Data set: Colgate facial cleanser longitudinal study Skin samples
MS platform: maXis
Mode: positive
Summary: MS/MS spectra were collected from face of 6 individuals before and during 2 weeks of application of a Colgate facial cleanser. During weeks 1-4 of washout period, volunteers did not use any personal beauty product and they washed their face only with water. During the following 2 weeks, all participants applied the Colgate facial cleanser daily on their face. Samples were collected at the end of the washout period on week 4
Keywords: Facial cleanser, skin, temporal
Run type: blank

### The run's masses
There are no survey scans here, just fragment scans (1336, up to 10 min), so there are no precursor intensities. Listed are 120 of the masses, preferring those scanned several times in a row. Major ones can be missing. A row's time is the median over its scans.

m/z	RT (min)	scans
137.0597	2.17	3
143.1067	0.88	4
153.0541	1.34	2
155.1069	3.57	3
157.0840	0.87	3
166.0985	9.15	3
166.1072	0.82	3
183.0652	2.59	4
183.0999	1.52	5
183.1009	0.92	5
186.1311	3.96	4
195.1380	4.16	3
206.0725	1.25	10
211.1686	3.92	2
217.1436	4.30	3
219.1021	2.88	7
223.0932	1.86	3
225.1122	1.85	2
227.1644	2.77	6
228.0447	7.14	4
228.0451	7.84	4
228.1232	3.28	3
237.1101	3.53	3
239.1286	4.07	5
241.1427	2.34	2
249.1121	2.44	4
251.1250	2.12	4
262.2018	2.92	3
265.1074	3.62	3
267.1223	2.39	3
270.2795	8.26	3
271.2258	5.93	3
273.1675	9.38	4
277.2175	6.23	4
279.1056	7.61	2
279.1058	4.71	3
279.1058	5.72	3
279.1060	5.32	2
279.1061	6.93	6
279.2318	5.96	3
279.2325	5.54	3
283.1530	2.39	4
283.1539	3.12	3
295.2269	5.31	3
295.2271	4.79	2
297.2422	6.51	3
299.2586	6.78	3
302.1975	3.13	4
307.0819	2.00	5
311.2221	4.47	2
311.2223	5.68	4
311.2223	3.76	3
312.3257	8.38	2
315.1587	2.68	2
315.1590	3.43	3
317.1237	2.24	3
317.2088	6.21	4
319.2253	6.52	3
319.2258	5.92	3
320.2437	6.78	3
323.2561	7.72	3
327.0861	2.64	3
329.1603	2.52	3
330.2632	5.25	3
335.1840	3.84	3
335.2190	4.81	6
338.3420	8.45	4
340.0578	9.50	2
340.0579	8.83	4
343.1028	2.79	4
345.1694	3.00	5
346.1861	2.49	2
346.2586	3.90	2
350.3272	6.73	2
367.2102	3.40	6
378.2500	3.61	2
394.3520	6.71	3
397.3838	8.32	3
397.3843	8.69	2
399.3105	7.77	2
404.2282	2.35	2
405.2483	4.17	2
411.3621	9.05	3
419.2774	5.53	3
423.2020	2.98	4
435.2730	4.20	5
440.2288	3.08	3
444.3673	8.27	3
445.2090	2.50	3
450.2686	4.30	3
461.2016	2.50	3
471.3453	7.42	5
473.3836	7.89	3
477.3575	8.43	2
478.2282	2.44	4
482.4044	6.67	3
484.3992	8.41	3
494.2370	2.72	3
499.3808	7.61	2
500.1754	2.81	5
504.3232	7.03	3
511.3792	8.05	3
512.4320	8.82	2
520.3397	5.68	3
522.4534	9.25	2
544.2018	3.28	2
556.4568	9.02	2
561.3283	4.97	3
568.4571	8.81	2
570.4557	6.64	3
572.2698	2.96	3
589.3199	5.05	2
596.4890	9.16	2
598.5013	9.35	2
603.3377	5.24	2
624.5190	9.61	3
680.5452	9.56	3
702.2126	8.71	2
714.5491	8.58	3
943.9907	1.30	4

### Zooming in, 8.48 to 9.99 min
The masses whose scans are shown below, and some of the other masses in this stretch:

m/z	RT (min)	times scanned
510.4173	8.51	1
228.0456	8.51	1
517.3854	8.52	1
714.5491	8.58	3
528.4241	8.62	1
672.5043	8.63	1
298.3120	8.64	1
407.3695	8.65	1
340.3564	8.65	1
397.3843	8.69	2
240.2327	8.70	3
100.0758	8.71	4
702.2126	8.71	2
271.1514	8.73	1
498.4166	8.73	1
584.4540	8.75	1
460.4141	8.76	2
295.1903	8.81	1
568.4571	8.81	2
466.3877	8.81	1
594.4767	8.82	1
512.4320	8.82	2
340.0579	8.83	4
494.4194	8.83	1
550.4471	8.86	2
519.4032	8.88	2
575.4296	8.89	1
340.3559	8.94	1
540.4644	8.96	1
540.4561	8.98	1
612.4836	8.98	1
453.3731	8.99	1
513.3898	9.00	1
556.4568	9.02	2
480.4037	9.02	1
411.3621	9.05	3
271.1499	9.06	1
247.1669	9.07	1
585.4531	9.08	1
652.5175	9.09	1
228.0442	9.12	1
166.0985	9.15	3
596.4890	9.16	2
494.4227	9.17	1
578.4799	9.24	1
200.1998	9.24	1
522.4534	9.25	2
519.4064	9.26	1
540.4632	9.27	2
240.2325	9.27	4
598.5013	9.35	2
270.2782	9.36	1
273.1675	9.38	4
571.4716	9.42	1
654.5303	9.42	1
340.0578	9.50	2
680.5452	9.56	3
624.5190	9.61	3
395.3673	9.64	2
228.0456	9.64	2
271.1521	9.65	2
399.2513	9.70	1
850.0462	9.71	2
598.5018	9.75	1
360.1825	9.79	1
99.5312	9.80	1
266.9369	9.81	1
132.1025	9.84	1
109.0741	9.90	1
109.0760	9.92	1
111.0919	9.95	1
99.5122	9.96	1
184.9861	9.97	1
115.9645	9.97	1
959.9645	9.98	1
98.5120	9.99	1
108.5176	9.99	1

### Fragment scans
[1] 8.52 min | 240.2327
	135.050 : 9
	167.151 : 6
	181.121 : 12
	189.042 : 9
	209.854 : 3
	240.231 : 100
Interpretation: Best ion formula, uncertain: C15H30NO+. This scan alone may not settle the call.

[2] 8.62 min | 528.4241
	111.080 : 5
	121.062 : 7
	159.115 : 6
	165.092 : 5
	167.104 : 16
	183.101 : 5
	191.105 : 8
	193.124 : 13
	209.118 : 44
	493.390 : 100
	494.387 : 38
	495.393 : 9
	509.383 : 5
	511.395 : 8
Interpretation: Best ion formula, uncertain: C30H58NO6+.
Assigned peaks: m/z 111.080 C7H11O+ | m/z 165.092 C10H13O2+ | m/z 183.101 C10H15O3+ | m/z 191.105 C12H15O2+ | m/z 209.118 C12H17O3+ | m/z 493.390 C30H53O5+ | m/z 494.387 C29H52NO5+ | m/z 511.395 C30H55O6+

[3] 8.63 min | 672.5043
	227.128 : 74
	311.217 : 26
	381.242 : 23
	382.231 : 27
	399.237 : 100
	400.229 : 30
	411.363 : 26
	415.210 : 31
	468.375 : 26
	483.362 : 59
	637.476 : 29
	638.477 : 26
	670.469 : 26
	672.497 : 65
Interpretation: Not annotated.

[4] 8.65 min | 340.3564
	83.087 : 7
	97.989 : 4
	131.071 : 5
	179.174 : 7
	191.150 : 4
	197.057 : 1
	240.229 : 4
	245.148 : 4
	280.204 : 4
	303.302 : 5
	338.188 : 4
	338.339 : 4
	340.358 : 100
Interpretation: Best ion formula, uncertain: C22H46NO+. This scan alone may not settle the call.

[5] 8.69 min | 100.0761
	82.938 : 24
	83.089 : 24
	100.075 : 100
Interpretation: Best ion formula, uncertain: C5H10NO+. May be an in-source fragment.

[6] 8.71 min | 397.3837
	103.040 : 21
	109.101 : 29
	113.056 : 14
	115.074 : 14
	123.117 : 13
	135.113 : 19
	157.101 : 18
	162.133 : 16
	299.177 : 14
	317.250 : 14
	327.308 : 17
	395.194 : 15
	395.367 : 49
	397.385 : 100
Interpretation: Best ion formula, uncertain: C29H49+. This scan alone may not settle the call.

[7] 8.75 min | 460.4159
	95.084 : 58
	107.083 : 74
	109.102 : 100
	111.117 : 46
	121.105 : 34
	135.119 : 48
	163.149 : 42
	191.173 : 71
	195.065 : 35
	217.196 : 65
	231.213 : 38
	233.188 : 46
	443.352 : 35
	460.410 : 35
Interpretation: Best ion formula, uncertain: C30H54NO2+. This ion alone may not settle the call. Much of the strong signal is not assigned to this ion.

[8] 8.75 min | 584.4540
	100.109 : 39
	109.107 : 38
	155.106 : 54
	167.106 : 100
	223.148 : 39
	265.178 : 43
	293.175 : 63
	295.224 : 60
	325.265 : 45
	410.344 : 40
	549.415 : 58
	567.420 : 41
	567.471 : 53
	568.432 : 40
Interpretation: Neutral losses: H2O + NH3 to 549.415.

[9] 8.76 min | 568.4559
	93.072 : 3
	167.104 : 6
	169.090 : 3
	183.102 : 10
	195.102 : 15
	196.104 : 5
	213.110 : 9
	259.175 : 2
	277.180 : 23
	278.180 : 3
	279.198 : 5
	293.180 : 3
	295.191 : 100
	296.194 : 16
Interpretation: Ion C33H62NO6+, likely [M+NH4]+ of C33H58O6; structure open.
Assigned peaks: m/z 183.102 C10H15O3+ | m/z 195.102 C11H15O3+ | m/z 213.110 C11H17O4+ | m/z 277.180 C17H25O3+ | m/z 295.191 C17H27O4+

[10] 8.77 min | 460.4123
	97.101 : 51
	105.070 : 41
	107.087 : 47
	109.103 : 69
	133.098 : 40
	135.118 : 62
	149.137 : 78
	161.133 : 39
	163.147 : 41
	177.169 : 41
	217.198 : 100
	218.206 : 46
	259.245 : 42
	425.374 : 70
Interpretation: Best ion formula, uncertain: C30H54NO2+. Much of the strong signal is not assigned to this ion.

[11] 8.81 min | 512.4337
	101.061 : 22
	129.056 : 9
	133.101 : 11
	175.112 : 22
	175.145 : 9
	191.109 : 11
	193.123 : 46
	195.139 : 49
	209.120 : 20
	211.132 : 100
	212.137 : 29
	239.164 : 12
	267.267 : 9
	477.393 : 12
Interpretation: By mass alone: 133.101 C10H13+.

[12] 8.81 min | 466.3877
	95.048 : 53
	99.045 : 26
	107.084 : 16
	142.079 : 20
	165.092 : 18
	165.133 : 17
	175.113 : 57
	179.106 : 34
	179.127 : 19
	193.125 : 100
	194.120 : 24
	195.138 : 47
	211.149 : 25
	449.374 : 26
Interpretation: Best ion formula, uncertain: C28H52NO4+.

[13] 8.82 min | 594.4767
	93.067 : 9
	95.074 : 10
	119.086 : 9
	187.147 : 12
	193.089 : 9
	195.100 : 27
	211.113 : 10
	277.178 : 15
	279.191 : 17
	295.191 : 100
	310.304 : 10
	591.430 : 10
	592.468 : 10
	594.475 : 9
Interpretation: By mass alone: 119.086 C9H11+.

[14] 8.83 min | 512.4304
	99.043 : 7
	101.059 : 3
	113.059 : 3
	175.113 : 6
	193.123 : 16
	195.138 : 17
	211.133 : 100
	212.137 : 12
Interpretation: Best ion formula, uncertain: C30H58NO5+.
Assigned peaks: m/z 99.043 C5H7O2+ | m/z 175.113 C12H15O+ | m/z 193.123 C12H17O2+ | m/z 195.138 C12H19O2+ | m/z 211.133 C12H19O3+

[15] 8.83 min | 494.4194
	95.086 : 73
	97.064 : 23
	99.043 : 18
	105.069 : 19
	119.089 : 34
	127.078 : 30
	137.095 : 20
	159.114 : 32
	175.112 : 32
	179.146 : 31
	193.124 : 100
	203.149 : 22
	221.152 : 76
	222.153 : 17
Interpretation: By mass alone: 105.069 C8H9+, 95.086 C7H11+.

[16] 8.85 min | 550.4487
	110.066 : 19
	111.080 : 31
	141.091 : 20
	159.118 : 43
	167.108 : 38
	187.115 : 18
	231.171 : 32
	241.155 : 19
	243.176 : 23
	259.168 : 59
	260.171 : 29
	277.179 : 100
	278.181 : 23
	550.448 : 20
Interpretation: By mass alone: 159.118 C12H15+.

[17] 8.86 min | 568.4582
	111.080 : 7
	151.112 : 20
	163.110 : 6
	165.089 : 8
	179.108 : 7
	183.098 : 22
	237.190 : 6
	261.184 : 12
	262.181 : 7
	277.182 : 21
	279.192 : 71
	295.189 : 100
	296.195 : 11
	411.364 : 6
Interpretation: Best ion formula, uncertain: C33H62NO6+. This scan alone may not settle the call.
Assigned peaks: m/z 111.080 C7H11O+ | m/z 151.112 C10H15O+ | m/z 261.184 C17H25O2+ | m/z 262.181 C16H24NO2+ | m/z 295.189 C17H27O4+

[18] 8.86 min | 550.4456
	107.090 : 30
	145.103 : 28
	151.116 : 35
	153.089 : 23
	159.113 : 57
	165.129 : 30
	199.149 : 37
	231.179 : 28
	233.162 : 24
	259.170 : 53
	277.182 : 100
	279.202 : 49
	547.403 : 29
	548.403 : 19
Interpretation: Best ion formula, uncertain: C33H60NO5+. Much of the strong signal is not assigned to this ion.

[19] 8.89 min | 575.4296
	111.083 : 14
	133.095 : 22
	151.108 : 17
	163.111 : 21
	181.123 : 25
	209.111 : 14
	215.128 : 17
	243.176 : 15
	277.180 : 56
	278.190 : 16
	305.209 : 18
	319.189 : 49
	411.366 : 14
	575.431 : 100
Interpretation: Best ion formula, uncertain: C35H59O6+.

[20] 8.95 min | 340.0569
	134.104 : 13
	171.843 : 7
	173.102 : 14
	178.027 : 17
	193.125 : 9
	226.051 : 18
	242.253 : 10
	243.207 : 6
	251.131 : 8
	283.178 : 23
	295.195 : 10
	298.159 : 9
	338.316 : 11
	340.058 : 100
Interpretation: By mass alone: 173.102 C6H13N4O2+.

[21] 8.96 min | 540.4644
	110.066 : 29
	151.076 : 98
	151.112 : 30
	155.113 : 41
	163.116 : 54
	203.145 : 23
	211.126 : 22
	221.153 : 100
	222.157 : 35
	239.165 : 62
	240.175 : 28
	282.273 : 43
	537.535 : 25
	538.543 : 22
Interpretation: No annotation.

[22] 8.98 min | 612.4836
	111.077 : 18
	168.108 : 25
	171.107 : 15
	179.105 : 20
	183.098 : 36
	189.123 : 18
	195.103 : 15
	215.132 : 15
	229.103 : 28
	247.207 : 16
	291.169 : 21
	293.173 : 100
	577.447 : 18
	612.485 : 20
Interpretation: Neutral losses: H2O + NH3 to 577.447.

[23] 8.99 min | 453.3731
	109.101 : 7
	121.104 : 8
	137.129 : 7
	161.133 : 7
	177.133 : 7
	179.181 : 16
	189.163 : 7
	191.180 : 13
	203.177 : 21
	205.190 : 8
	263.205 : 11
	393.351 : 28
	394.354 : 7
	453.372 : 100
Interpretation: The ion is C31H49O2+.

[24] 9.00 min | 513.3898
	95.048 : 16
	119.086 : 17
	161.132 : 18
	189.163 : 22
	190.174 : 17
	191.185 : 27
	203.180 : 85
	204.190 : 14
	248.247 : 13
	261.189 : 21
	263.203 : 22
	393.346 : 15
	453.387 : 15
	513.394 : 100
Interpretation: The ion is C33H53O4+. This scan alone may not settle the call.

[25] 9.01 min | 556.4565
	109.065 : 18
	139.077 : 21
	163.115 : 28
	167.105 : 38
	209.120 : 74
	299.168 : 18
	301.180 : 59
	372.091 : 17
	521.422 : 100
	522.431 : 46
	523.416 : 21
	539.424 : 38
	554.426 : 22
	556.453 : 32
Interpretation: Neutral losses: H2O + NH3 to 521.422.

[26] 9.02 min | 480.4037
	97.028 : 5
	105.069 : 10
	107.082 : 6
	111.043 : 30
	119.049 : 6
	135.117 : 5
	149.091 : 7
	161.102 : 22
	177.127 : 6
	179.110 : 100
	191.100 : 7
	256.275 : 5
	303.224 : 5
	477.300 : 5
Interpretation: Best ion formula, uncertain: C29H54NO4+. Much of the strong signal is not assigned to this ion.

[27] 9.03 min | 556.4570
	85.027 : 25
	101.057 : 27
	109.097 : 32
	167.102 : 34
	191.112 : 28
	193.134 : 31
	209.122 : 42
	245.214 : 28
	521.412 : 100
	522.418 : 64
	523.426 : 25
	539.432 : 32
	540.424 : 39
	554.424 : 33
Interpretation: Neutral losses: NH3 to 539.432.

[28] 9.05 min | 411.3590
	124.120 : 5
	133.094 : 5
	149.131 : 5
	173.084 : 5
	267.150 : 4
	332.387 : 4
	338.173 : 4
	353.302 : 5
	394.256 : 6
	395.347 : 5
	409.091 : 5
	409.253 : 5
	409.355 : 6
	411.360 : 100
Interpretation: Best ion formula, uncertain: C29H47O+. This scan alone may not settle the call.

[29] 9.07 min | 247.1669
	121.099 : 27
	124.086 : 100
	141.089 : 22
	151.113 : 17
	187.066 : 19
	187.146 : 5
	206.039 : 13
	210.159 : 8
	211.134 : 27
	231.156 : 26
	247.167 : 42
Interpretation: Best ion formula, uncertain: C12H19N6+. This scan alone may not settle the call.

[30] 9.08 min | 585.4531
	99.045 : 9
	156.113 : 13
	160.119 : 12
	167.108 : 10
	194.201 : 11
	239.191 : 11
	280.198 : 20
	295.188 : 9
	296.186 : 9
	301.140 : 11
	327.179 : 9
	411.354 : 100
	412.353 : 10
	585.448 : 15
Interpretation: By mass alone: 167.108 C10H15O2+, 99.045 C5H7O2+.

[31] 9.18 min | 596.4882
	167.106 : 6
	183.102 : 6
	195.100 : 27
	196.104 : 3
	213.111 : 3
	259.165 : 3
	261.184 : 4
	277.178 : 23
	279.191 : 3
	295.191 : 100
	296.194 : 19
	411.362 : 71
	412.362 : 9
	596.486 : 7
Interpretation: Best ion formula, uncertain: C35H66NO6+. This spectrum alone may not be enough to confirm it.
Assigned peaks: m/z 167.106 C10H15O2+ | m/z 183.102 C10H15O3+ | m/z 195.100 C11H15O3+ | m/z 277.178 C17H25O3+ | m/z 295.191 C17H27O4+ | m/z 596.486 C35H66NO6+ (precursor)

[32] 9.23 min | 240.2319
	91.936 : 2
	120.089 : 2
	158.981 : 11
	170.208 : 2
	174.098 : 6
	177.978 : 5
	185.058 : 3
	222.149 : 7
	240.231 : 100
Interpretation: Best ion formula, uncertain: C15H30NO+. This scan alone may not settle the call.

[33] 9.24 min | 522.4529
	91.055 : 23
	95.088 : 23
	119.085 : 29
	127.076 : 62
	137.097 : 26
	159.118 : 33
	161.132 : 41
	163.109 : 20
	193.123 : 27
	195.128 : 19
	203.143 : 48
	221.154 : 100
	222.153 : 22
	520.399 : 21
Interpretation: By mass alone: 159.118 C12H15+, 137.097 C9H13O+, 127.076 C7H11O2+. Formula candidates: C32H60NO4+ 0.45.

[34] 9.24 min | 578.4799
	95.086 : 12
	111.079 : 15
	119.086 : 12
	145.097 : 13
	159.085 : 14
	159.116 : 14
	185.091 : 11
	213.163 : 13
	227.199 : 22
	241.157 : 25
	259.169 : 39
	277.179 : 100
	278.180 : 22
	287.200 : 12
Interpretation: By mass alone: 159.116 C12H15+, 119.086 C9H11+, 95.086 C7H11+.

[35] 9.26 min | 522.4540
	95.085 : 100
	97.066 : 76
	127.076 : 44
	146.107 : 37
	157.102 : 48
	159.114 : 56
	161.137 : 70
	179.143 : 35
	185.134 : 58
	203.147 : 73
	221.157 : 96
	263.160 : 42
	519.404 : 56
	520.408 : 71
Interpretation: By mass alone: 157.102 C12H13+, 97.066 C6H9O+, 95.085 C7H11+.

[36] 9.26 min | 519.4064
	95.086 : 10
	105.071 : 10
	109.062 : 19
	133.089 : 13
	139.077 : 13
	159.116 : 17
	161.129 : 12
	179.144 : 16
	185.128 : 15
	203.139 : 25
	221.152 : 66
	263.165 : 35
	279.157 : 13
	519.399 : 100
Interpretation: By mass alone: 159.116 C12H15+, 95.086 C7H11+.

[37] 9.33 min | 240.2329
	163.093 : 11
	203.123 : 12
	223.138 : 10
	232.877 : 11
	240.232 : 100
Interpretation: The ion is C15H30NO+. This scan alone may not settle the call.

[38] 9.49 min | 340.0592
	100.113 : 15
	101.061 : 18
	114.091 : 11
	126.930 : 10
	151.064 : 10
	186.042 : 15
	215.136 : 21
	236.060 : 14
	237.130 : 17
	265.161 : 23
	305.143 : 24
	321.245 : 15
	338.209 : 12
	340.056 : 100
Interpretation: By mass alone: 101.061 C5H9O2+, 100.113 C6H14N+.

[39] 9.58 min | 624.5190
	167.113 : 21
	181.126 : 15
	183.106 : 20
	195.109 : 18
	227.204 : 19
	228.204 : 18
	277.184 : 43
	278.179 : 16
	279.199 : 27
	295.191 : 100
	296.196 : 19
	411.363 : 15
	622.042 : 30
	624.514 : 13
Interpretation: No annotation.

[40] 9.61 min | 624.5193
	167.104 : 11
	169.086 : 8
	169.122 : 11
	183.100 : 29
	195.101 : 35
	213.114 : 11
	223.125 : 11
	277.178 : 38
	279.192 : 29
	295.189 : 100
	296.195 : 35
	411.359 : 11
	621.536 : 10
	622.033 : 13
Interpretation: Best ion formula, uncertain: C37H70NO6+.
Assigned peaks: m/z 169.086 C9H13O3+ | m/z 169.122 C10H17O2+ | m/z 183.100 C10H15O3+ | m/z 195.101 C11H15O3+ | m/z 277.178 C17H25O3+ | m/z 295.189 C17H27O4+

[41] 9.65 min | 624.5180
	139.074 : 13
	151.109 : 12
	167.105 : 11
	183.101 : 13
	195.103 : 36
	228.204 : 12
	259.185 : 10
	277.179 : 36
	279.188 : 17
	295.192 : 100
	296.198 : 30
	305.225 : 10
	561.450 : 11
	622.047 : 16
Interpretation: Unassigned.

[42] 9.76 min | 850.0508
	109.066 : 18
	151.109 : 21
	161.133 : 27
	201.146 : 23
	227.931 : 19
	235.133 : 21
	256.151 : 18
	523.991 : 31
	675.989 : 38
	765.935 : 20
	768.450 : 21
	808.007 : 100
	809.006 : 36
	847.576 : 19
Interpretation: Neutral losses: C3H6 to 808.007. By mass alone: 161.133 C12H17+, 109.066 C7H9O+.

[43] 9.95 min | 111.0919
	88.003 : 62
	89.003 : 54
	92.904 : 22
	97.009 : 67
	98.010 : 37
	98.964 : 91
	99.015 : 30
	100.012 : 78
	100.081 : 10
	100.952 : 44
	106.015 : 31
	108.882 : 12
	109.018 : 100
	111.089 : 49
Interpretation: Best ion formula, uncertain: C6H11N2+. This scan alone may not settle the call. Much of the strong signal is not assigned to this ion.

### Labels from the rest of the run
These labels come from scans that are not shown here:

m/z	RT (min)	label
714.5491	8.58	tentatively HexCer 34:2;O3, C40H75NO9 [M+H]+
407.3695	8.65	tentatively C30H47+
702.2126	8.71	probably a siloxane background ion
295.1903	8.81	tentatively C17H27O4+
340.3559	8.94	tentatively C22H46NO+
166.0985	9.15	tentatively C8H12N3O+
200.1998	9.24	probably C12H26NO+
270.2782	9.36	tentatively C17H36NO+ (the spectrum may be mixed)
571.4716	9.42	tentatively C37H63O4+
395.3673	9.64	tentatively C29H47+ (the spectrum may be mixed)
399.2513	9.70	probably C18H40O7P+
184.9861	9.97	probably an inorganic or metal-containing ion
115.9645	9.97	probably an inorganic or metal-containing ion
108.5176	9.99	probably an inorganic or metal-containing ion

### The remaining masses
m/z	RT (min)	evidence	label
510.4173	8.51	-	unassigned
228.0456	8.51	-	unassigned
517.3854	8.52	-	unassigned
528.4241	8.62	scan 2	tentatively C30H58NO6+
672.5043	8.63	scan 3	unassigned
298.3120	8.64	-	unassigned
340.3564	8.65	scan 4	tentatively C22H46NO+
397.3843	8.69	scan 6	tentatively C29H49+
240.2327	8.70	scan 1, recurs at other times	tentatively C15H30NO+ (perhaps background, or a peak's tail)
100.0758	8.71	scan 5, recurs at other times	tentatively C5H10NO+ (perhaps background, or a peak's tail)
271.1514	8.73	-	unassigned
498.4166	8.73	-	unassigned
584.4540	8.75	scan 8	unassigned
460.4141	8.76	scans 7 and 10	tentatively C30H54NO2+ (the spectrum may be mixed)
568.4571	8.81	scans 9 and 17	probably C33H58O6 [M+NH4]+
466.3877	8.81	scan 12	tentatively C28H52NO4+
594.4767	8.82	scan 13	unassigned
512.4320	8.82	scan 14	tentatively C30H58NO5+
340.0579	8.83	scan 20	unassigned
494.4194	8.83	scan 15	unassigned
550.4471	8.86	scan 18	tentatively C33H60NO5+ (the spectrum may be mixed)
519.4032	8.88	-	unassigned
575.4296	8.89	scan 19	tentatively C35H59O6+
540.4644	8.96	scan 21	unassigned
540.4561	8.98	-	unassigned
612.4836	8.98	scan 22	unassigned
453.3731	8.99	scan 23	probably C31H49O2+
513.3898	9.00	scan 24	probably C33H53O4+
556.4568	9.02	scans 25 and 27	unassigned
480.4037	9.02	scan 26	tentatively C29H54NO4+ (the spectrum may be mixed)
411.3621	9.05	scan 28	tentatively C29H47O+
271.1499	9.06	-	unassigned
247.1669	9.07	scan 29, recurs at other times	tentatively C12H19N6+ (perhaps background, or a peak's tail)
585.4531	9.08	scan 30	unassigned
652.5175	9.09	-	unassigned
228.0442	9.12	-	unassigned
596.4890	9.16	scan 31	tentatively C35H66NO6+
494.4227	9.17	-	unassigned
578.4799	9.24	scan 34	unassigned
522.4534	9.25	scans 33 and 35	unassigned
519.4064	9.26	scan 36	unassigned
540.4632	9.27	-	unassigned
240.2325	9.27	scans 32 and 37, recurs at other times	tentatively C15H30NO+ (perhaps background, or a peak's tail)
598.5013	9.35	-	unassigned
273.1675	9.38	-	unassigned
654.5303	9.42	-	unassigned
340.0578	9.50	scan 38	unassigned
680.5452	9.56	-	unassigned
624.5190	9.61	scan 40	tentatively C37H70NO6+
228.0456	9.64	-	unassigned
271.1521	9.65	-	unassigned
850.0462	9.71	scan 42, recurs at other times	unassigned (perhaps background, or a peak's tail)
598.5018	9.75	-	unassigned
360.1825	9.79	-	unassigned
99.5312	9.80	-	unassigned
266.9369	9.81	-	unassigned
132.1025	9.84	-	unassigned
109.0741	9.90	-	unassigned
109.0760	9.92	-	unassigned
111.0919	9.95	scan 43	tentatively C6H11N2+ (the spectrum may be mixed)
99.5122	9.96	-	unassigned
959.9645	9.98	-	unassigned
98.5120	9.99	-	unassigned